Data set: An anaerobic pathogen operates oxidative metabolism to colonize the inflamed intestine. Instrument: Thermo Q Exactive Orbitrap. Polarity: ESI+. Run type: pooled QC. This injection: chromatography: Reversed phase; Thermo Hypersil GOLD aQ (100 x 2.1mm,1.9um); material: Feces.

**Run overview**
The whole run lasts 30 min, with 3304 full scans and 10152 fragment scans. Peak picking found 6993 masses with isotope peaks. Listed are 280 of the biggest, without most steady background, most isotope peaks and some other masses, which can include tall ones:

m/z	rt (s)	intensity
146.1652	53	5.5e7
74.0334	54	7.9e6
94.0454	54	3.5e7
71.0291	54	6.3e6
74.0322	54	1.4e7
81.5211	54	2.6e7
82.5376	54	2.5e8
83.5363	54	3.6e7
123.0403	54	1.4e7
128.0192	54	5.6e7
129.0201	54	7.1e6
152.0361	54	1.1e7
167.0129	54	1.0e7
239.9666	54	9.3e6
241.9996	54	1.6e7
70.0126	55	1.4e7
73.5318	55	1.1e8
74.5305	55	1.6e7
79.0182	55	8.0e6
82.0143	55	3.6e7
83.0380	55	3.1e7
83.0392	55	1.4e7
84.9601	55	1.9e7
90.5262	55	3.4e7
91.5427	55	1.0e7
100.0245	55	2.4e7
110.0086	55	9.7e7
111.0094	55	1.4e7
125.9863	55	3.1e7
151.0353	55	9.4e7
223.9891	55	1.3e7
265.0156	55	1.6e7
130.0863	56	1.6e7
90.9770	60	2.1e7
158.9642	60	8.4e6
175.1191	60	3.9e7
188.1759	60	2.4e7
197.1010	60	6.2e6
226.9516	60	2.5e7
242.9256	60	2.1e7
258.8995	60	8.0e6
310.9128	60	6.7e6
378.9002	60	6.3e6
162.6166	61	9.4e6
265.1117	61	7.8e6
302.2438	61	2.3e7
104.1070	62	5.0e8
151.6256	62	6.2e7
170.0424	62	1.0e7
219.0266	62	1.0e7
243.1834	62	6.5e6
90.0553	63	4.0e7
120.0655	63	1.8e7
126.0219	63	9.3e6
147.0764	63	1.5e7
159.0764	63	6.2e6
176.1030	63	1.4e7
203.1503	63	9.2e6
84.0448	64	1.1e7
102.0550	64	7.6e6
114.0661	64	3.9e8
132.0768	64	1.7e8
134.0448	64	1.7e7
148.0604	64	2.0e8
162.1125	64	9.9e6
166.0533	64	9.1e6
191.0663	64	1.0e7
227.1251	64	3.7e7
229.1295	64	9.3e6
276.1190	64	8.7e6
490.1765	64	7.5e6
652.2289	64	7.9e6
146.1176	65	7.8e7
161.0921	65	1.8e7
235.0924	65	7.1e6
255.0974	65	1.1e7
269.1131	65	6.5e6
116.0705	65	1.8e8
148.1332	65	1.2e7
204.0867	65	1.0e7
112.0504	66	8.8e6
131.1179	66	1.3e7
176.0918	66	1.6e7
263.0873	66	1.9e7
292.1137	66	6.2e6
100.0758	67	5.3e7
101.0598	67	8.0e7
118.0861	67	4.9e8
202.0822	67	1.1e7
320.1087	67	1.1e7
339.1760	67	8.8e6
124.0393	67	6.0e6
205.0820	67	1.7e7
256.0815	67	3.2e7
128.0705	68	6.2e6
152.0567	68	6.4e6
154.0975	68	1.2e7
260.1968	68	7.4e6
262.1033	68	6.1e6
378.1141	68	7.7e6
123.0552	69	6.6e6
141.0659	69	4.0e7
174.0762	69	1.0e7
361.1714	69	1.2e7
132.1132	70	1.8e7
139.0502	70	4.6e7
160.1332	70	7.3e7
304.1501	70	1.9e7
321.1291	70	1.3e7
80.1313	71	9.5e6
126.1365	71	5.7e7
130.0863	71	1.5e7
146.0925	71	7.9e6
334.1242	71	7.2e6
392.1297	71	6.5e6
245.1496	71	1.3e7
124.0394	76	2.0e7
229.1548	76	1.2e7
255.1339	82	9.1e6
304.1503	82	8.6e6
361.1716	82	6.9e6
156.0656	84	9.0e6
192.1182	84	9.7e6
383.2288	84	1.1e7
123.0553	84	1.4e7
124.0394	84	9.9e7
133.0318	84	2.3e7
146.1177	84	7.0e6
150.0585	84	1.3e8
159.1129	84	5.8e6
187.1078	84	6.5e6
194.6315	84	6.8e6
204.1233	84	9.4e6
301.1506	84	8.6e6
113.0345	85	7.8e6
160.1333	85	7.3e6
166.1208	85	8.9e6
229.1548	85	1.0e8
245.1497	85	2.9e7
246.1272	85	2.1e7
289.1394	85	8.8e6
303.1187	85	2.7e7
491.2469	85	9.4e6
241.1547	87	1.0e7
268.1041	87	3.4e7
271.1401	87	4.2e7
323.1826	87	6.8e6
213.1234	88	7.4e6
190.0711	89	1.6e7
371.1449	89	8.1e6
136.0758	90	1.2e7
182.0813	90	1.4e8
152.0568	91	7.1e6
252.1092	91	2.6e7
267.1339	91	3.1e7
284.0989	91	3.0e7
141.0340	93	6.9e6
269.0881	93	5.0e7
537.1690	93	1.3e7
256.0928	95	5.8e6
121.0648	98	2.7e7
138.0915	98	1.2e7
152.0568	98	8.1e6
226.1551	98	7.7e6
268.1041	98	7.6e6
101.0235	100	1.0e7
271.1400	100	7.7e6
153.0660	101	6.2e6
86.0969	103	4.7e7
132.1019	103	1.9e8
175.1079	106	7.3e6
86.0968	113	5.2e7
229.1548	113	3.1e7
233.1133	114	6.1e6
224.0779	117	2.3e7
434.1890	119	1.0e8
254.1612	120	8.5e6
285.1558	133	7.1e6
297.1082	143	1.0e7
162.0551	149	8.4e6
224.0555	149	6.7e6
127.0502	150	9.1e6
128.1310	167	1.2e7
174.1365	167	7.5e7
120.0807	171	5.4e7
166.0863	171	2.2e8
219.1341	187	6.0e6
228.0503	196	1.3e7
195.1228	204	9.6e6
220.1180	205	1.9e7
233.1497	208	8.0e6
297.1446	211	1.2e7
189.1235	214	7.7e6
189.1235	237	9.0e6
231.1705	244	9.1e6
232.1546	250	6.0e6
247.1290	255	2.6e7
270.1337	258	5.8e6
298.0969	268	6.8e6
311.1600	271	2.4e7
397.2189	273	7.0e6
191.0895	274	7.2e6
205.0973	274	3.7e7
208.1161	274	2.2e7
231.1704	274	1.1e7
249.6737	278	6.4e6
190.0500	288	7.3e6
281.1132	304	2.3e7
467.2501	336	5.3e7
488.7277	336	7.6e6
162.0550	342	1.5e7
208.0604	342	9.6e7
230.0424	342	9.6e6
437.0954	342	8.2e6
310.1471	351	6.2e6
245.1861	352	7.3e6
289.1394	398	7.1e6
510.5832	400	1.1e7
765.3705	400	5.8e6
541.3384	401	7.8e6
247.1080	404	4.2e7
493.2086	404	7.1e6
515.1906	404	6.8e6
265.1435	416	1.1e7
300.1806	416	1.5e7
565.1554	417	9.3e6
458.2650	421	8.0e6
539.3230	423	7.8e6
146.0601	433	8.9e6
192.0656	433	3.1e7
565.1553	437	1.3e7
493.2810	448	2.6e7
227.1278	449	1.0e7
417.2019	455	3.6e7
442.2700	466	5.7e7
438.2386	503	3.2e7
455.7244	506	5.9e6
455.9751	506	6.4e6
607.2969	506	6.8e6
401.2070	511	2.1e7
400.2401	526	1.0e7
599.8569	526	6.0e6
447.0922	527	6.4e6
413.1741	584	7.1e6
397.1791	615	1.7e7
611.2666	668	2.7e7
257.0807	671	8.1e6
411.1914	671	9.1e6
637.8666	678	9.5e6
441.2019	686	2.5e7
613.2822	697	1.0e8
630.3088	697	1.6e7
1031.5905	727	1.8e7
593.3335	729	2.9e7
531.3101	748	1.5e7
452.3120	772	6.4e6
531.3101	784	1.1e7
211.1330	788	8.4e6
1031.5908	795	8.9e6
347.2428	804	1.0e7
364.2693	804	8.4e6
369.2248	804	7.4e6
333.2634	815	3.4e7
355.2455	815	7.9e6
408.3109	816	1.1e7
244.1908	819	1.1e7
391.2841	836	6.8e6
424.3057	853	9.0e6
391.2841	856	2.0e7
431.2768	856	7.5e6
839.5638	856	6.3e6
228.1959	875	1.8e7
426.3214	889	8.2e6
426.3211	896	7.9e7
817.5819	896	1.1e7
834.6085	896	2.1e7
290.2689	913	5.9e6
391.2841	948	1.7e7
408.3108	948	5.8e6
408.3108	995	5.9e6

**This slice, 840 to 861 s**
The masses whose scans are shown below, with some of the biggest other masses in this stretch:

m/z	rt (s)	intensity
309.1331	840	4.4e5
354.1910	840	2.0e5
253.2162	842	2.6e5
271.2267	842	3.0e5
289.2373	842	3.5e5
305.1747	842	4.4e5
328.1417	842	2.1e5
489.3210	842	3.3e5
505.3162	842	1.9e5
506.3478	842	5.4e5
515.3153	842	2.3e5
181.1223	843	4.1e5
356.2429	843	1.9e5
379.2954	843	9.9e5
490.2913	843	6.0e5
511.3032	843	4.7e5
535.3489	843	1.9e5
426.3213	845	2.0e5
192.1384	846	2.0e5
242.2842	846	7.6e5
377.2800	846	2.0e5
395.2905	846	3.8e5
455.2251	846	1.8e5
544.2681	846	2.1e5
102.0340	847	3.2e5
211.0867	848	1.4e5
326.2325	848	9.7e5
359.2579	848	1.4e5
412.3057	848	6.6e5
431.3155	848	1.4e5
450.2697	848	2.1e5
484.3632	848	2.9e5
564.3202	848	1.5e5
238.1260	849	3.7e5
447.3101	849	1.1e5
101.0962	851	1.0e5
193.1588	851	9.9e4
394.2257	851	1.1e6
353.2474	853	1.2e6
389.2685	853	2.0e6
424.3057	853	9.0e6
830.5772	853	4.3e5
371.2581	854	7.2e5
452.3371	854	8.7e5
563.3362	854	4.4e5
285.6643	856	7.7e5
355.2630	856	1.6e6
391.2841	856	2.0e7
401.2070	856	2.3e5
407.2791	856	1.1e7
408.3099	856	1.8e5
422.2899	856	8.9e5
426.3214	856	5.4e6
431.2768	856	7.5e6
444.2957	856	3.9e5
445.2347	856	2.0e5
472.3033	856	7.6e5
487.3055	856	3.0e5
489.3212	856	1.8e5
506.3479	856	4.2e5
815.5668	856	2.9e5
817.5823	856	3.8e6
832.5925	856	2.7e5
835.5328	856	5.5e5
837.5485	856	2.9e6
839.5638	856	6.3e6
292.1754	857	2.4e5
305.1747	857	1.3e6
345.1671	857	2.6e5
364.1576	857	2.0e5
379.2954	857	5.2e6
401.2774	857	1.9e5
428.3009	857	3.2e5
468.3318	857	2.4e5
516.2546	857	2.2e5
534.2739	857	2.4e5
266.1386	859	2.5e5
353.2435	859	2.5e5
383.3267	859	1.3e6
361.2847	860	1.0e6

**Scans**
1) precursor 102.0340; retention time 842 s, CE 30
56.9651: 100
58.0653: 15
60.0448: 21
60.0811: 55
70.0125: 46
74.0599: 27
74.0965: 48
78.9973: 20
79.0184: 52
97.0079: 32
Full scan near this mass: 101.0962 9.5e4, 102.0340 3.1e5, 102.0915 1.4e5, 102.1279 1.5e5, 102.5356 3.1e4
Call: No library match. No formula scored well. The spectrum may be mixed.

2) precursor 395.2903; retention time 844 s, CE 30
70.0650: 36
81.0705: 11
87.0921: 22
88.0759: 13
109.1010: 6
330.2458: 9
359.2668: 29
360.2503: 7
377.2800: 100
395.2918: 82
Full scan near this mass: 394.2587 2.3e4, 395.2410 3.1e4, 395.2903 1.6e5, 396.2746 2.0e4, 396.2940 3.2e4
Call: C22H39N2O4+; most likely C22H38N2O4 as [M+H]+. No structure assigned. Estimated probability 0.80.
Peaks:
  m/z 70.0650 C4H8N+
  m/z 81.0705 C6H9+
  m/z 87.0921 C4H11N2+
  m/z 88.0759 C4H10NO+
  m/z 109.1010 C8H13+
  m/z 377.2800 C22H37N2O3+ (H2O lost)
  m/z 395.2918 precursor

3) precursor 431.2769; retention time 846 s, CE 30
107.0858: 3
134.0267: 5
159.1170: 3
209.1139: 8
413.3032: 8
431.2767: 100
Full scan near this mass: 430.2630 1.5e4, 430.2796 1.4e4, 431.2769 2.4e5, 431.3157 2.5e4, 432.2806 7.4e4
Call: Ion formula C24H40NaO5+; adduct and structure open. Another ion of the same compound would help confirm this.

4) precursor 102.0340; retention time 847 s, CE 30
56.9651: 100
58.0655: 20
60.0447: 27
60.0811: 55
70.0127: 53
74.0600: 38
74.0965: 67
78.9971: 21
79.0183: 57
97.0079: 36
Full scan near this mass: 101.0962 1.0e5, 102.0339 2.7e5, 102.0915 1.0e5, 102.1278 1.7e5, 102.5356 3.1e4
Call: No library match. No formula scored well. The spectrum may be mixed.

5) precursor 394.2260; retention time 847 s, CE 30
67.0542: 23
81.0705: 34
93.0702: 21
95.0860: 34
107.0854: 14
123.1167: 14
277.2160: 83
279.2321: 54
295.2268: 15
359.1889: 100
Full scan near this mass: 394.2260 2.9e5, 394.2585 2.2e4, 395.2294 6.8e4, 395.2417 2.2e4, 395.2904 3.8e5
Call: C18H36NO6S+; most likely C18H32O6S as [M+NH4]+. No structure assigned. Estimated probability 0.87.
Peaks:
  m/z 67.0542 C5H7+
  m/z 81.0705 C6H9+
  m/z 93.0702 C7H9+
  m/z 95.0860 C7H11+
  m/z 107.0854 C8H11+
  m/z 123.1167 C9H15+
  m/z 295.2268 C18H31O3+
  m/z 359.1889 C18H31O5S+ (H2O + NH3 lost)

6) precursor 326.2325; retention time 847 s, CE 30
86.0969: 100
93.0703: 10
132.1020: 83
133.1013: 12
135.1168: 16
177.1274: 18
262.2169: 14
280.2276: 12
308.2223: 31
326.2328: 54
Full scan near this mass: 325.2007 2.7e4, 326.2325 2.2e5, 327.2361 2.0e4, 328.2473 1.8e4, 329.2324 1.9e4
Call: C18H32NO4+; most likely C18H31NO4 as [M+H]+. No structure assigned. Estimated probability 0.70. Likely class: Carboxylic acids and derivatives.
Chance of each structure for C18H31NO4 [M+H]+:
  N-<9,10-dihydrojasmonoyl>-(S)-isoleucine, CCCCCC1C(=O)CCC1CC(=O)NC(C(=O)O)C(C)CC, p=0.21
  not listed, p=0.79
Peaks:
  m/z 86.0969 C5H12N+
  m/z 93.0703 C7H9+
  m/z 132.1020 C6H14NO2+
  m/z 133.1013 C10H13+
  m/z 135.1168 C10H15+
  m/z 177.1274 C12H17O+
  m/z 262.2169 C17H28NO+ (CH2O2 + H2O lost)
  m/z 280.2276 C17H30NO2+ (CH2O2 lost)
  m/z 308.2223 C18H30NO3+ (H2O lost)
  m/z 326.2328 precursor

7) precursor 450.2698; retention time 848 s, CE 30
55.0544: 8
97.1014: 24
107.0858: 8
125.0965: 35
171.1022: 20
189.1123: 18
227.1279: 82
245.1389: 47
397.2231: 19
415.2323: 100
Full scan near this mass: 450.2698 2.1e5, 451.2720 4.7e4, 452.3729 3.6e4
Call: Tentative composition C21H40NO9+.
Peaks:
  m/z 55.0544 C4H7+
  m/z 97.1014 C7H13+
  m/z 107.0858 C8H11+
  m/z 125.0965 C8H13O+
  m/z 171.1022 C9H15O3+
  m/z 189.1123 C9H17O4+
  m/z 227.1279 C12H19O4+
  m/z 245.1389 C12H21O5+
  m/z 397.2231 C21H33O7+ (2 H2O + NH3 lost)
  m/z 415.2323 C21H35O8+ (H2O + NH3 lost)

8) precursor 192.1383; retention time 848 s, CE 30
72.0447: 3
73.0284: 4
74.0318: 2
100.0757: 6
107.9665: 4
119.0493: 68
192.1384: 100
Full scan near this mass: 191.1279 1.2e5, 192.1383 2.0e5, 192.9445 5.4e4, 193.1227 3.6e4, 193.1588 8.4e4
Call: Ion formula C12H18NO+; adduct and structure open. Estimated probability 1.00. Likely class: Benzene and substituted derivatives.
Peaks:
  m/z 100.0757 C5H10NO+ (C7H8 lost)
  m/z 119.0493 C8H7O+ (C4H11N lost)
  m/z 192.1384 precursor

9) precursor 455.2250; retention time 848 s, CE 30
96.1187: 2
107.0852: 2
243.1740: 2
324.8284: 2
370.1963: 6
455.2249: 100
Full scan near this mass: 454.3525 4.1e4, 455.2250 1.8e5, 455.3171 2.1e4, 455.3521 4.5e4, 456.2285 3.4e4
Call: Tentative composition C21H36NaO9+.
Peaks:
  m/z 107.0852 C8H11+
  m/z 243.1740 C17H23O+
  m/z 455.2249 precursor

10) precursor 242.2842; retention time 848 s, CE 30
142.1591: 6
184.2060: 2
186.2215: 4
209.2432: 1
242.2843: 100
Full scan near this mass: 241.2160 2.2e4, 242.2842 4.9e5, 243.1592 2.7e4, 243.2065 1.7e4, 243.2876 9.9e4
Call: C16H36N, seen as [M]+; assigned to Tetrabutylammonium, CCCC[N+](CCCC)(CCCC)CCCC. Estimated probability 0.95. Likely class: Organonitrogen compounds.
Chance of each structure for C16H36N [M]+:
  Tetrabutylammonium, CCCC[N+](CCCC)(CCCC)CCCC, p=0.95
  not listed, p=0.05
Peaks:
  m/z 142.1591 C9H20N+
  m/z 184.2060 C12H26N+ (C4H10 lost)
  m/z 186.2215 C12H28N+ (C4H8 lost)
  m/z 242.2843 precursor

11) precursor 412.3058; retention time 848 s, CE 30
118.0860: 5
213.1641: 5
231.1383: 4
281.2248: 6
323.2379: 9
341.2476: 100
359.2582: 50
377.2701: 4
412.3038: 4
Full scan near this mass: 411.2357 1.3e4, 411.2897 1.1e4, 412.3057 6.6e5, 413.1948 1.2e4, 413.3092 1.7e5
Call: Ion formula C23H42NO5+; adduct and structure open. Estimated probability 1.00. Likely class: Steroids and steroid derivatives.
Peaks:
  m/z 213.1641 C16H21+
  m/z 323.2379 C23H31O+
  m/z 341.2476 C23H33O2+
  m/z 359.2582 C23H35O3+ (2 H2O + NH3 lost)
  m/z 412.3038 precursor

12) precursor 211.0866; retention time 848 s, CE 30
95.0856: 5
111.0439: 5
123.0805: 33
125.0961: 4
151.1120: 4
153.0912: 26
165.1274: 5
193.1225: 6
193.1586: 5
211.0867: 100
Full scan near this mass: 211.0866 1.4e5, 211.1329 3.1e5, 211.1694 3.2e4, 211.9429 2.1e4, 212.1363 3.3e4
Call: Tentative composition C13H11N2O+. The call may need more than this one scan. The spectrum may be mixed.

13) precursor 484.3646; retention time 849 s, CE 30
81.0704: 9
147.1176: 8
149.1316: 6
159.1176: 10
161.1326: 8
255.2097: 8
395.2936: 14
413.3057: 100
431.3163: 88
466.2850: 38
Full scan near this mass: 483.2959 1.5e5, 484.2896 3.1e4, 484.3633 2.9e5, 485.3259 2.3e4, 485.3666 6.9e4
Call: C27H50NO6+; most likely C27H46O6 as [M+NH4]+. No structure assigned. Estimated probability 0.82. Likely class: Steroids and steroid derivatives. A better scan would help confirm this.
Chance of each structure for C27H46O6 [M+NH4]+:
  CC(CCC(O)C(C)C(=O)O)C1CCC2C3C(O)CC4CC(O)CCC4(C)C3CC(O)C12C, p=0.19
  CC(CCCC(CO)C(=O)O)C1CCC2C3C(O)CC4CC(O)CCC4(C)C3CC(O)C12C, p=0.11
  CC(CC(O)CC(C)C1CCC2C3C(O)CC4CC(O)CCC4(C)C3CC(O)C12C)C(=O)O, p=0.03
  not listed, p=0.67
Peaks:
  m/z 81.0704 C6H9+
  m/z 147.1176 C11H15+
  m/z 149.1316 C11H17+
  m/z 159.1176 C12H15+
  m/z 161.1326 C12H17+
  m/z 395.2936 C27H39O2+
  m/z 413.3057 C27H41O3+
  m/z 431.3163 C27H43O4+ (2 H2O + NH3 lost)

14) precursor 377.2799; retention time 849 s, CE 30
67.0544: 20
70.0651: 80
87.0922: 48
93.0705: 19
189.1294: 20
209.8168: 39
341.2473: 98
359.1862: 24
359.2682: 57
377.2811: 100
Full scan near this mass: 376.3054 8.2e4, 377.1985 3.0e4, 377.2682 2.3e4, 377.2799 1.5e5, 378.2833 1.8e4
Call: Comes out with scan 2, whose fragments include this mass, so it may be a piece formed before the scan. Without that clue: Tentative composition C22H37N2O3+.

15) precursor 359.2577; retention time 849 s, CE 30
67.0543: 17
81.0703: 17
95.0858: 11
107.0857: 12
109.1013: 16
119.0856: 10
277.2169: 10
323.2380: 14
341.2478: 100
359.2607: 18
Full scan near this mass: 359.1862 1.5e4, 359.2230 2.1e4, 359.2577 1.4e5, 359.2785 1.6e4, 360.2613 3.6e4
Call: Elutes with scan 11, whose fragments include this mass, so it may be a piece broken off in the ion source. Without that clue: Ion formula C23H35O3+; adduct and structure open. Estimated probability 0.99.
Peaks:
  m/z 67.0543 C5H7+
  m/z 81.0703 C6H9+
  m/z 95.0858 C7H11+
  m/z 107.0857 C8H11+
  m/z 109.1013 C8H13+
  m/z 119.0856 C9H11+
  m/z 277.2169 C18H29O2+ (C5H6O lost)
  m/z 323.2380 C23H31O+ (2 H2O lost)
  m/z 341.2478 C23H33O2+ (H2O lost)
  m/z 359.2607 precursor

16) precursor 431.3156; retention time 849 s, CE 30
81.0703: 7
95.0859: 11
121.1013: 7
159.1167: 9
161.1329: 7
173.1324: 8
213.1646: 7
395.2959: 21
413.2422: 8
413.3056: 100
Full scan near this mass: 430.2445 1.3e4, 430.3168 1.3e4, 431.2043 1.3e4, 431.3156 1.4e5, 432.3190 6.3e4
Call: Elutes with scan 13, and the two masses fit one molecule, C27H46O6, as [M+NH4]+ there and [M+H-2H2O]+ here. The ion is then C27H43O4+.
Peaks:
  m/z 81.0703 C6H9+
  m/z 95.0859 C7H11+
  m/z 121.1013 C9H13+
  m/z 159.1167 C12H15+
  m/z 161.1329 C12H17+
  m/z 173.1324 C13H17+
  m/z 213.1646 C16H21+
  m/z 395.2959 C27H39O2+ (2 H2O lost)
  m/z 413.3056 C27H41O3+ (H2O lost)

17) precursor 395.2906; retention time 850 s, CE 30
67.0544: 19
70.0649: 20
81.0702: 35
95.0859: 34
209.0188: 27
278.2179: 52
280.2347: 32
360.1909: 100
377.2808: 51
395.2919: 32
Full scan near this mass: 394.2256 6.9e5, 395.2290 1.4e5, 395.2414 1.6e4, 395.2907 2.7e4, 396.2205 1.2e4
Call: Tentative composition C22H39N2O4+. The spectrum may be mixed.

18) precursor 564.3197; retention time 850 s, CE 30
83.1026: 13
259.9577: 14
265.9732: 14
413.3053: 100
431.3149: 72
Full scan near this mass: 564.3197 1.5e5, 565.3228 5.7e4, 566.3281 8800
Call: Ion formula C27H50NO9S+; adduct and structure open. A better scan would help confirm this.

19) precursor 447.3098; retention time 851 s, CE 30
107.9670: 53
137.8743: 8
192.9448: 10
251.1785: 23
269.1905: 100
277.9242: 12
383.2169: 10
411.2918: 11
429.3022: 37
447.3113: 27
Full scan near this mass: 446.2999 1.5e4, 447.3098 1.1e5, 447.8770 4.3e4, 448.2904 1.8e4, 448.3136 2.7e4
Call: C27H43O5+; most likely C27H42O5 as [M+H]+. No structure assigned.

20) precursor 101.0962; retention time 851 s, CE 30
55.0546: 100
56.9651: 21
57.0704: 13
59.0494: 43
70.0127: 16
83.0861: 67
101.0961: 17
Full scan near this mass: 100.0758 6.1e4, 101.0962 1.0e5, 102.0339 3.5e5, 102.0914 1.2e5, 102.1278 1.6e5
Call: C6H13O+; most likely C6H12O as [M+H]+. No structure assigned. Estimated probability 0.89.
Chance of each structure for C6H12O [M+H]+:
  Methyl isobutyl ketone, CC(=O)CC(C)C, p=0.34
  3-Hexen-1-ol, CCC=CCCO, p=0.03
  Ethyl isopropyl ketone, CCC(=O)C(C)C, p=0.03
  not listed, p=0.60
Peaks:
  m/z 55.0546 C4H7+ (C2H6O lost)
  m/z 57.0704 C4H9+ (C2H4O lost)
  m/z 59.0494 C3H7O+ (C3H6 lost)
  m/z 83.0861 C6H11+ (H2O lost)
  m/z 101.0961 precursor

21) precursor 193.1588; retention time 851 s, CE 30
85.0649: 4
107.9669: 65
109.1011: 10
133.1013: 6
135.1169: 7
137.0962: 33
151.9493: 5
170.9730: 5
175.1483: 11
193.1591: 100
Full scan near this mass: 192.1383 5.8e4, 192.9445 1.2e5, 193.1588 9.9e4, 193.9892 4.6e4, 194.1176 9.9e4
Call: Ion formula C13H21O+; adduct and structure open. A better scan would help confirm this. The spectrum may be mixed.

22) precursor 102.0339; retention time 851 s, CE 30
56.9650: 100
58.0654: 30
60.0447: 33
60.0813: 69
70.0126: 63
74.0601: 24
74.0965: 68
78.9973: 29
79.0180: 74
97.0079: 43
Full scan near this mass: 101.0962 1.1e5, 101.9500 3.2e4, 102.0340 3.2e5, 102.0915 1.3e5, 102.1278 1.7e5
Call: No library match. No formula scored well. The spectrum may be mixed.

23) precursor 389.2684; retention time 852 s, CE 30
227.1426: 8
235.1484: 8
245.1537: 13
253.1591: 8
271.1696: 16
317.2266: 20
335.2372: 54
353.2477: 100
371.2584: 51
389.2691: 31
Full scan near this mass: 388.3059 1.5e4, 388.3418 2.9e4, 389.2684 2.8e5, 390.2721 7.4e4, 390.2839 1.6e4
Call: Ion formula C24H37O4+; adduct and structure open. Estimated probability 1.00. Likely class: Steroids and steroid derivatives.
Peaks:
  m/z 227.1426 C16H19O+
  m/z 245.1537 C16H21O2+
  m/z 271.1696 C18H23O2+
  m/z 317.2266 C24H29+
  m/z 335.2372 C24H31O+ (3 H2O lost)
  m/z 353.2477 C24H33O2+ (2 H2O lost)
  m/z 371.2584 C24H35O3+ (H2O lost)
  m/z 389.2691 precursor

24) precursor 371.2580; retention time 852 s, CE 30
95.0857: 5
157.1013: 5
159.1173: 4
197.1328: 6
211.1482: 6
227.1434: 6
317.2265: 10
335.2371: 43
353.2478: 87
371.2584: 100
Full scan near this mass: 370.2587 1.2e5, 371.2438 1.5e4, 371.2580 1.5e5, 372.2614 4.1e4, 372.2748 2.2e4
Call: Elutes with scan 23, and the two masses fit one molecule, C24H36O4, as [M+H]+ there and [M+H-H2O]+ here. The ion is then C24H35O3+.
Peaks:
  m/z 95.0857 C7H11+
  m/z 157.1013 C12H13+
  m/z 159.1173 C12H15+
  m/z 197.1328 C15H17+
  m/z 211.1482 C16H19+
  m/z 227.1434 C16H19O+
  m/z 317.2265 C24H29+ (3 H2O lost)
  m/z 335.2371 C24H31O+ (2 H2O lost)
  m/z 353.2478 C24H33O2+ (H2O lost)
  m/z 371.2584 precursor

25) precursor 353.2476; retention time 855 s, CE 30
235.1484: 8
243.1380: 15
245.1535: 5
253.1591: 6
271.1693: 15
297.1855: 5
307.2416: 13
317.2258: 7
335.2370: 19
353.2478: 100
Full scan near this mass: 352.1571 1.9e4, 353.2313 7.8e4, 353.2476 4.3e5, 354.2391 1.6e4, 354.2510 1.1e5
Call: Appears at about the same time as scan 23, and together they fit one molecule, C24H36O4, as [M+H]+ there and [M+H-2H2O]+ here. So this ion is probably C24H33O2+.
Peaks:
  m/z 235.1484 C18H19+
  m/z 243.1380 C16H19O2+
  m/z 245.1535 C16H21O2+
  m/z 253.1591 C18H21O+
  m/z 271.1693 C18H23O2+ (C6H10 lost)
  m/z 297.1855 C20H25O2+ (C4H8 lost)
  m/z 307.2416 C23H31+ (CH2O2 lost)
  m/z 317.2258 C24H29+ (2 H2O lost)
  m/z 335.2370 C24H31O+ (H2O lost)
  m/z 353.2478 precursor

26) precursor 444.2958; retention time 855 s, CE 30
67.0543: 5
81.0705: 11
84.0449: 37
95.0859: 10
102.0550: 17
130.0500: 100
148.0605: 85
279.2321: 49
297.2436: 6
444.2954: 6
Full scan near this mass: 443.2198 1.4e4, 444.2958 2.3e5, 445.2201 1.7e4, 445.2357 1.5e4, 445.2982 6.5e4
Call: [M+H]+ of C23H41NO7; a weak lead is 2-(17-carboxyheptadecanoylamino)pentanedioic acid, O=C(O)CCCCCCCCCCCCCCCCC(=O)NC(CCC(=O)O)C(=O)O or something close to it. Estimated probability 0.52. Likely class: Carboxylic acids and derivatives.
Chance of each structure for C23H41NO7 [M+H]+:
  2-(17-carboxyheptadecanoylamino)pentanedioic acid, O=C(O)CCCCCCCCCCCCCCCCC(=O)NC(CCC(=O)O)C(=O)O, p=0.17
  O=C(O)CCC(NC(=O)CCCCCCCC1OC1CCCCCCCCO)C(=O)O (in silico), p=0.05
  CCCCCCC(O)CC1OC1CCCCCCCC(=O)NC(CCC(=O)O)C(=O)O (in silico), p=0.04
  not listed, p=0.74
Peaks:
  m/z 67.0543 C5H7+
  m/z 81.0705 C6H9+
  m/z 84.0449 C4H6NO+
  m/z 95.0859 C7H11+
  m/z 102.0550 C4H8NO2+
  m/z 130.0500 C5H8NO3+
  m/z 148.0605 C5H10NO4+
  m/z 279.2321 C18H31O2+
  m/z 297.2436 C18H33O3+
  m/z 444.2954 precursor

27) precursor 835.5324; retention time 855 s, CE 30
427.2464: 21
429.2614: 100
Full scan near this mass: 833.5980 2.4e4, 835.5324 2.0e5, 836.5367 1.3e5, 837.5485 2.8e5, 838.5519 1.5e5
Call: [2M+Na]+ of C24H38O5; probably 3-alpha-7-beta-12-keto, CC(CCC(=O)O)C1CCC2C3C(O)CC4CC(O)CCC4(C)C3CC(=O)C12C or a near isomer. Estimated probability 0.76. Likely class: Steroids and steroid derivatives. Another ion of the same compound would help confirm this.
Peaks:
  m/z 427.2464 C24H36NaO5+
  m/z 429.2614 C24H38NaO5+

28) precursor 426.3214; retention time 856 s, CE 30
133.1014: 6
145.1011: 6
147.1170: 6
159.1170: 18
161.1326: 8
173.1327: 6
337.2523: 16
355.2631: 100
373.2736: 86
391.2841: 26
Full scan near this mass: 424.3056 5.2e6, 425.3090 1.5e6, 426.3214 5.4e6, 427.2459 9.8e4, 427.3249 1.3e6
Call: Elutes with scan 3, and together they fit one molecule, C24H40O5, as [M+Na]+ there and [M+NH4]+ here. Likely Muricholic acid, CC(CCC(=O)O)C1CCC2C3C(O)C(O)C4CC(O)CCC4(C)C3CCC12C (C24H40O5, [M+NH4]+). Estimated probability 0.72. Likely class: Steroids and steroid derivatives.
Chance of each structure for C24H40O5 [M+NH4]+:
  Muricholic acid, CC(CCC(=O)O)C1CCC2C3C(O)C(O)C4CC(O)CCC4(C)C3CCC12C, p=0.72
  CC(CCC(=O)O)C1CCC2C3C(O)CC4CC(O)CCC4(C)C3C(O)CC12C, p=0.05
  not listed, p=0.23
Peaks:
  m/z 133.1014 C10H13+
  m/z 145.1011 C11H13+
  m/z 147.1170 C11H15+
  m/z 159.1170 C12H15+
  m/z 161.1326 C12H17+
  m/z 173.1327 C13H17+
  m/z 337.2523 C24H33O+
  m/z 355.2631 C24H35O2+
  m/z 373.2736 C24H37O3+ (2 H2O + NH3 lost)
  m/z 391.2841 C24H39O4+ (H2O + NH3 lost)

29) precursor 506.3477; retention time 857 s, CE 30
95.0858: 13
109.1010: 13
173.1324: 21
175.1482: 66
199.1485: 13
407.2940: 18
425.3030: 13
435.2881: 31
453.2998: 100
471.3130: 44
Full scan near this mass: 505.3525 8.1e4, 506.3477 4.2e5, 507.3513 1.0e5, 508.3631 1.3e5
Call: C29H48NO6+; most likely C29H44O6 as [M+NH4]+. No structure assigned. Estimated probability 0.98.
Peaks:
  m/z 95.0858 C7H11+
  m/z 109.1010 C8H13+
  m/z 173.1324 C13H17+
  m/z 175.1482 C13H19+
  m/z 199.1485 C15H19+
  m/z 407.2940 C28H39O2+
  m/z 453.2998 C29H41O4+ (2 H2O + NH3 lost)

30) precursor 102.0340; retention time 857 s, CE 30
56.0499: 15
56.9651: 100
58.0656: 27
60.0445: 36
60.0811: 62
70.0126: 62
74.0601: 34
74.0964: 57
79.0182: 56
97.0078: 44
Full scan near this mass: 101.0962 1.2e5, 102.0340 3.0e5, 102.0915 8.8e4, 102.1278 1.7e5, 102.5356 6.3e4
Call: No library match. No formula scored well. The spectrum may be mixed.

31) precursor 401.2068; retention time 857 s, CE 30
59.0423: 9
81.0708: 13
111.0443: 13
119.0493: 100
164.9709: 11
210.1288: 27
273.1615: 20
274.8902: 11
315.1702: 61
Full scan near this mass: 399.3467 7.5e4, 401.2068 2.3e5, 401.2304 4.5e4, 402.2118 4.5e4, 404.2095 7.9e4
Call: Tentative composition C22H29N2O5+. Estimated probability 0.78.
Peaks:
  m/z 81.0708 C6H9+
  m/z 111.0443 C6H7O2+
  m/z 119.0493 C8H7O+
  m/z 210.1288 C15H16N+
  m/z 315.1702 C18H23N2O3+ (C4H6O2 lost)

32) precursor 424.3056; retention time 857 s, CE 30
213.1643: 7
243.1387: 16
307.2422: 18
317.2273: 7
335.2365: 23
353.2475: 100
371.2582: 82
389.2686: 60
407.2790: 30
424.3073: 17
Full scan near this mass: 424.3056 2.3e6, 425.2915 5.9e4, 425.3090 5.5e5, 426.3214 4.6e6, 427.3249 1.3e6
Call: [M+NH4]+ of C24H38O5; probably 3-alpha-7-beta-12-keto, CC(CCC(=O)O)C1CCC2C3C(O)CC4CC(O)CCC4(C)C3CC(=O)C12C or a near isomer. Estimated probability 0.80. Likely class: Steroids and steroid derivatives.
Chance of each structure for C24H38O5 [M+NH4]+:
  3-alpha-7-beta-12-keto, CC(CCC(=O)O)C1CCC2C3C(O)CC4CC(O)CCC4(C)C3CC(=O)C12C, p=0.44
  CC(CCC(=O)O)C1CCC2C3C(=O)C(O)C4CC(O)CCC4(C)C3CCC12C, p=0.05
  3alpha,12beta-Dihydroxy-11-oxo-5beta-cholan-24-oic Acid, CC(CCC(=O)O)C1CCC2C3CCC4CC(O)CCC4(C)C3C(=O)C(O)C12C, p=0.04
  CC(CCC(=O)O)C1CCC2C3OC(=O)CC4CC(O)CCC4(C)C3CCC12C, p=0.03
  CC(CCC(=O)O)C1CC(=O)C2C3CCC4CC(O)CCC4(C)C3CC(O)C12C, p=0.03
  not listed, p=0.41
Peaks:
  m/z 213.1643 C16H21+
  m/z 307.2422 C23H31+
  m/z 335.2365 C24H31O+
  m/z 353.2475 C24H33O2+
  m/z 371.2582 C24H35O3+ (2 H2O + NH3 lost)
  m/z 389.2686 C24H37O4+ (H2O + NH3 lost)
  m/z 407.2790 C24H39O5+ (NH3 lost)
  m/z 424.3073 precursor

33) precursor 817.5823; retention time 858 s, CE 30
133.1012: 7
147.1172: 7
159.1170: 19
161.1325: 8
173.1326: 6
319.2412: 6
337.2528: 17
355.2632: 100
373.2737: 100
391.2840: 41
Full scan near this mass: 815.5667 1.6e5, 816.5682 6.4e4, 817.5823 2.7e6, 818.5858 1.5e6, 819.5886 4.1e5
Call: Comes out with scan 28, and together they fit one molecule, C24H40O5, as [M+NH4]+ there and [2M+H]+ here. The ion is then C48H81O10+.
Peaks:
  m/z 133.1012 C10H13+
  m/z 147.1172 C11H15+
  m/z 159.1170 C12H15+
  m/z 161.1325 C12H17+
  m/z 173.1326 C13H17+
  m/z 319.2412 C24H31+
  m/z 337.2528 C24H33O+
  m/z 355.2632 C24H35O2+
  m/z 373.2737 C24H37O3+
  m/z 391.2840 C24H39O4+

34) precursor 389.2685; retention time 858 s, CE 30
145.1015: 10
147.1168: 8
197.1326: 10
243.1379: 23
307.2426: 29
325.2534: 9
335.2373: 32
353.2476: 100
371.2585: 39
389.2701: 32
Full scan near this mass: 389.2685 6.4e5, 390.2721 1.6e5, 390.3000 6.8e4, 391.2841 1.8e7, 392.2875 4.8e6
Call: Elutes with scan 32, and the two masses fit one molecule, C24H38O5, as [M+NH4]+ there and [M+H-H2O]+ here. So this ion is probably C24H37O4+.
Peaks:
  m/z 145.1015 C11H13+
  m/z 147.1168 C11H15+
  m/z 197.1326 C15H17+
  m/z 243.1379 C16H19O2+
  m/z 307.2426 C23H31+
  m/z 325.2534 C23H33O+ (CH2O2 + H2O lost)
  m/z 335.2373 C24H31O+ (3 H2O lost)
  m/z 353.2476 C24H33O2+ (2 H2O lost)
  m/z 371.2585 C24H35O3+ (H2O lost)
  m/z 389.2701 precursor

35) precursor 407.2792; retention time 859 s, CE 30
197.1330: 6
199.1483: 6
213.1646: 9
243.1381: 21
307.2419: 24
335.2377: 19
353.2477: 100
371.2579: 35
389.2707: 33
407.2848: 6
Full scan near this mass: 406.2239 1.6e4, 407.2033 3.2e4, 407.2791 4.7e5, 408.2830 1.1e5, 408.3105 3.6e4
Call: Comes out with scan 27, and together they fit one molecule, C24H38O5, as [2M+Na]+ there and [M+H]+ here. Likely 3-alpha-7-beta-12-keto, CC(CCC(=O)O)C1CCC2C3C(O)CC4CC(O)CCC4(C)C3CC(=O)C12C (C24H38O5, [M+H]+). Estimated probability 0.72. Likely class: Steroids and steroid derivatives.
Chance of each structure for C24H38O5 [M+H]+:
  3-alpha-7-beta-12-keto, CC(CCC(=O)O)C1CCC2C3C(O)CC4CC(O)CCC4(C)C3CC(=O)C12C, p=0.72
  not listed, p=0.28
Peaks:
  m/z 197.1330 C15H17+
  m/z 199.1483 C15H19+
  m/z 213.1646 C16H21+
  m/z 307.2419 C23H31+
  m/z 335.2377 C24H31O+
  m/z 353.2477 C24H33O2+ (3 H2O lost)
  m/z 371.2579 C24H35O3+ (2 H2O lost)

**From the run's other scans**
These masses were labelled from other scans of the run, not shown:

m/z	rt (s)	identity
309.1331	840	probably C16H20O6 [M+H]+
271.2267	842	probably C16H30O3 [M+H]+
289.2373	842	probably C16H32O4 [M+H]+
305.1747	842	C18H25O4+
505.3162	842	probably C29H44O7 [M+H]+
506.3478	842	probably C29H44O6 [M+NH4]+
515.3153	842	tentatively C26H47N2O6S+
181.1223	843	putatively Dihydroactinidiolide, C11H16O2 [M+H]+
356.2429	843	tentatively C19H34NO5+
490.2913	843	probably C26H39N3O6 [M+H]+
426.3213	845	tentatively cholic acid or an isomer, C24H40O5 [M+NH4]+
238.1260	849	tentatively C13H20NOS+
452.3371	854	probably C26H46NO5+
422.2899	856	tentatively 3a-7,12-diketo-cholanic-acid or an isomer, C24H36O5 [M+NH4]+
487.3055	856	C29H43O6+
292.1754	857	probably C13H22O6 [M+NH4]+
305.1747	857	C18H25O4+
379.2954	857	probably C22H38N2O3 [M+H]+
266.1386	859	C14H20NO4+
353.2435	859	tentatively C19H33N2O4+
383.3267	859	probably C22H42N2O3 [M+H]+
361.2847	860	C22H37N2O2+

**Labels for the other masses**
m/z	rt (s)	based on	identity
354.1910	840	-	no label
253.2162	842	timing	probably [M+H-2H2O]+ of the molecule that gives 289.2373 (C16H32O4)
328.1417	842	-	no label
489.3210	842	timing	probably [M+H]+ of the molecule that gives 506.3478 (C29H44O6)
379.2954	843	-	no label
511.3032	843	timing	probably [M+Na]+ of the molecule that gives 506.3478 (C29H44O6)
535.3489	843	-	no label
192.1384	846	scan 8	C12H18NO+
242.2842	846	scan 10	Tetrabutylammonium, C16H36N [M]+, usually a lab contaminant
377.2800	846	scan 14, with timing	C22H37N2O3+, probably an in-source fragment of the molecule that gives 395.2905 (C22H38N2O4)
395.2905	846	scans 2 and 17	probably C22H38N2O4 [M+H]+
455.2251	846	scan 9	tentatively C21H36NaO9+
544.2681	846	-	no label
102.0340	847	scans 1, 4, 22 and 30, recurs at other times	no label (perhaps background, or a peak's tail)
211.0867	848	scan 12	tentatively C13H11N2O+ (the spectrum may be mixed)
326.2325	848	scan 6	probably C18H31NO4 [M+H]+
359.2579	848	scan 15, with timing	C23H35O3+, probably an in-source fragment of the molecule that gives 412.3057 (C23H42NO5+)
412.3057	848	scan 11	C23H42NO5+
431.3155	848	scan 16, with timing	probably [M+H-2H2O]+ of the molecule that gives 484.3632 (C27H46O6)
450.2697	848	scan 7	tentatively C21H40NO9+
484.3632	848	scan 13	probably C27H46O6 [M+NH4]+
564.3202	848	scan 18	probably C27H50NO9S+
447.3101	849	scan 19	probably C27H42O5 [M+H]+
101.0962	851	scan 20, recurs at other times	probably C6H12O [M+H]+ (perhaps background, or a peak's tail)
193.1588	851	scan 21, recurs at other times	probably C13H21O+ (the spectrum may be mixed) (perhaps background, or a peak's tail)
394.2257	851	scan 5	probably C18H32O6S [M+NH4]+
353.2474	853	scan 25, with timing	C24H33O2+, probably an in-source fragment of the molecule that gives 424.3057 (likely 3-alpha-7-beta-12-keto or an isomer)
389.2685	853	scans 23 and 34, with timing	probably [M+H-H2O]+ of the molecule that gives 424.3057 (likely 3-alpha-7-beta-12-keto or an isomer)
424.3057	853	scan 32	likely 3-alpha-7-beta-12-keto or an isomer, C24H38O5 [M+NH4]+
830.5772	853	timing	probably [2M+NH4]+ of the molecule that gives 424.3057 (likely 3-alpha-7-beta-12-keto or an isomer)
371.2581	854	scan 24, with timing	probably [M+H-2H2O]+ of the molecule that gives 407.2791 (likely 3-alpha-7-beta-12-keto)
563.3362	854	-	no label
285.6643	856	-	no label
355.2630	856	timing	probably an in-source fragment of the molecule that gives 426.3214 (likely Muricholic acid)
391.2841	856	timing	probably [M+H-H2O]+ of the molecule that gives 426.3214 (likely Muricholic acid)
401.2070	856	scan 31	tentatively C22H29N2O5+
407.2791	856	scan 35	likely 3-alpha-7-beta-12-keto, C24H38O5 [M+H]+
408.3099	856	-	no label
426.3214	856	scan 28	likely Muricholic acid, C24H40O5 [M+NH4]+
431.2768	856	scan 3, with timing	probably [M+Na]+ of the molecule that gives 426.3214 (likely Muricholic acid)
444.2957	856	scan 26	tentatively 2-(17-carboxyheptadecanoylamino)pentanedioic acid or an isomer, C23H41NO7 [M+H]+
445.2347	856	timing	probably [M+K]+ of the molecule that gives 407.2791 (likely 3-alpha-7-beta-12-keto)
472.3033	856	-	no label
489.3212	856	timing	probably [M+H]+ of the molecule that gives 506.3479 (C29H44O6)
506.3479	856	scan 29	probably C29H44O6 [M+NH4]+
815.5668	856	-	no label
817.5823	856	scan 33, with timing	probably [2M+H]+ of the molecule that gives 426.3214 (likely Muricholic acid)
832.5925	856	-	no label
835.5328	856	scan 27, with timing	probably [2M+Na]+ of the molecule that gives 407.2791 (likely 3-alpha-7-beta-12-keto)
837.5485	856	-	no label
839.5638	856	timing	probably [2M+Na]+ of the molecule that gives 426.3214 (likely Muricholic acid)
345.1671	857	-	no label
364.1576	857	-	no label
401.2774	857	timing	probably [M+Na]+ of the molecule that gives 379.2954 (C22H38N2O3)
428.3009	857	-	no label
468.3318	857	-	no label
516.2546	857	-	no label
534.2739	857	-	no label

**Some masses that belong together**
- At 842 s, 3 masses probably come from one molecule, C29H44O6: 506.3478 [M+NH4]+, 489.3210 [M+H]+ and 511.3032 [M+Na]+.
- At 842 s, 2 masses probably come from one molecule, C16H32O4: 289.2373 [M+H]+ and 253.2162 [M+H-2H2O]+.
- At 846 s, 2 masses probably come from one molecule, C22H38N2O4: 395.2905 [M+H]+ and 377.2800 fragment.
- At 848 s, 2 masses probably come from one molecule, C27H46O6: 484.3632 [M+NH4]+ and 431.3155 [M+H-2H2O]+.
- At 853 s, 4 masses probably come from one molecule, likely 3-alpha-7-beta-12-keto or an isomer (C24H38O5): 424.3057 [M+NH4]+, 389.2685 [M+H-H2O]+, 830.5772 [2M+NH4]+ and 353.2474 fragment.
- At 856 s, 4 masses probably come from one molecule, likely 3-alpha-7-beta-12-keto (C24H38O5): 407.2791 [M+H]+, 445.2347 [M+K]+, 371.2581 [M+H-2H2O]+ and 835.5328 [2M+Na]+.
- At 856 s, 6 masses probably come from one molecule, likely Muricholic acid (C24H40O5): 426.3214 [M+NH4]+, 431.2768 [M+Na]+, 391.2841 [M+H-H2O]+, 817.5823 [2M+H]+, 839.5638 [2M+Na]+ and 355.2630 fragment.
- At 856 s, 2 masses probably come from one molecule, C29H44O6: 506.3479 [M+NH4]+ and 489.3212 [M+H]+.
- At 857 s, 2 masses probably come from one molecule, C22H38N2O3: 379.2954 [M+H]+ and 401.2774 [M+Na]+.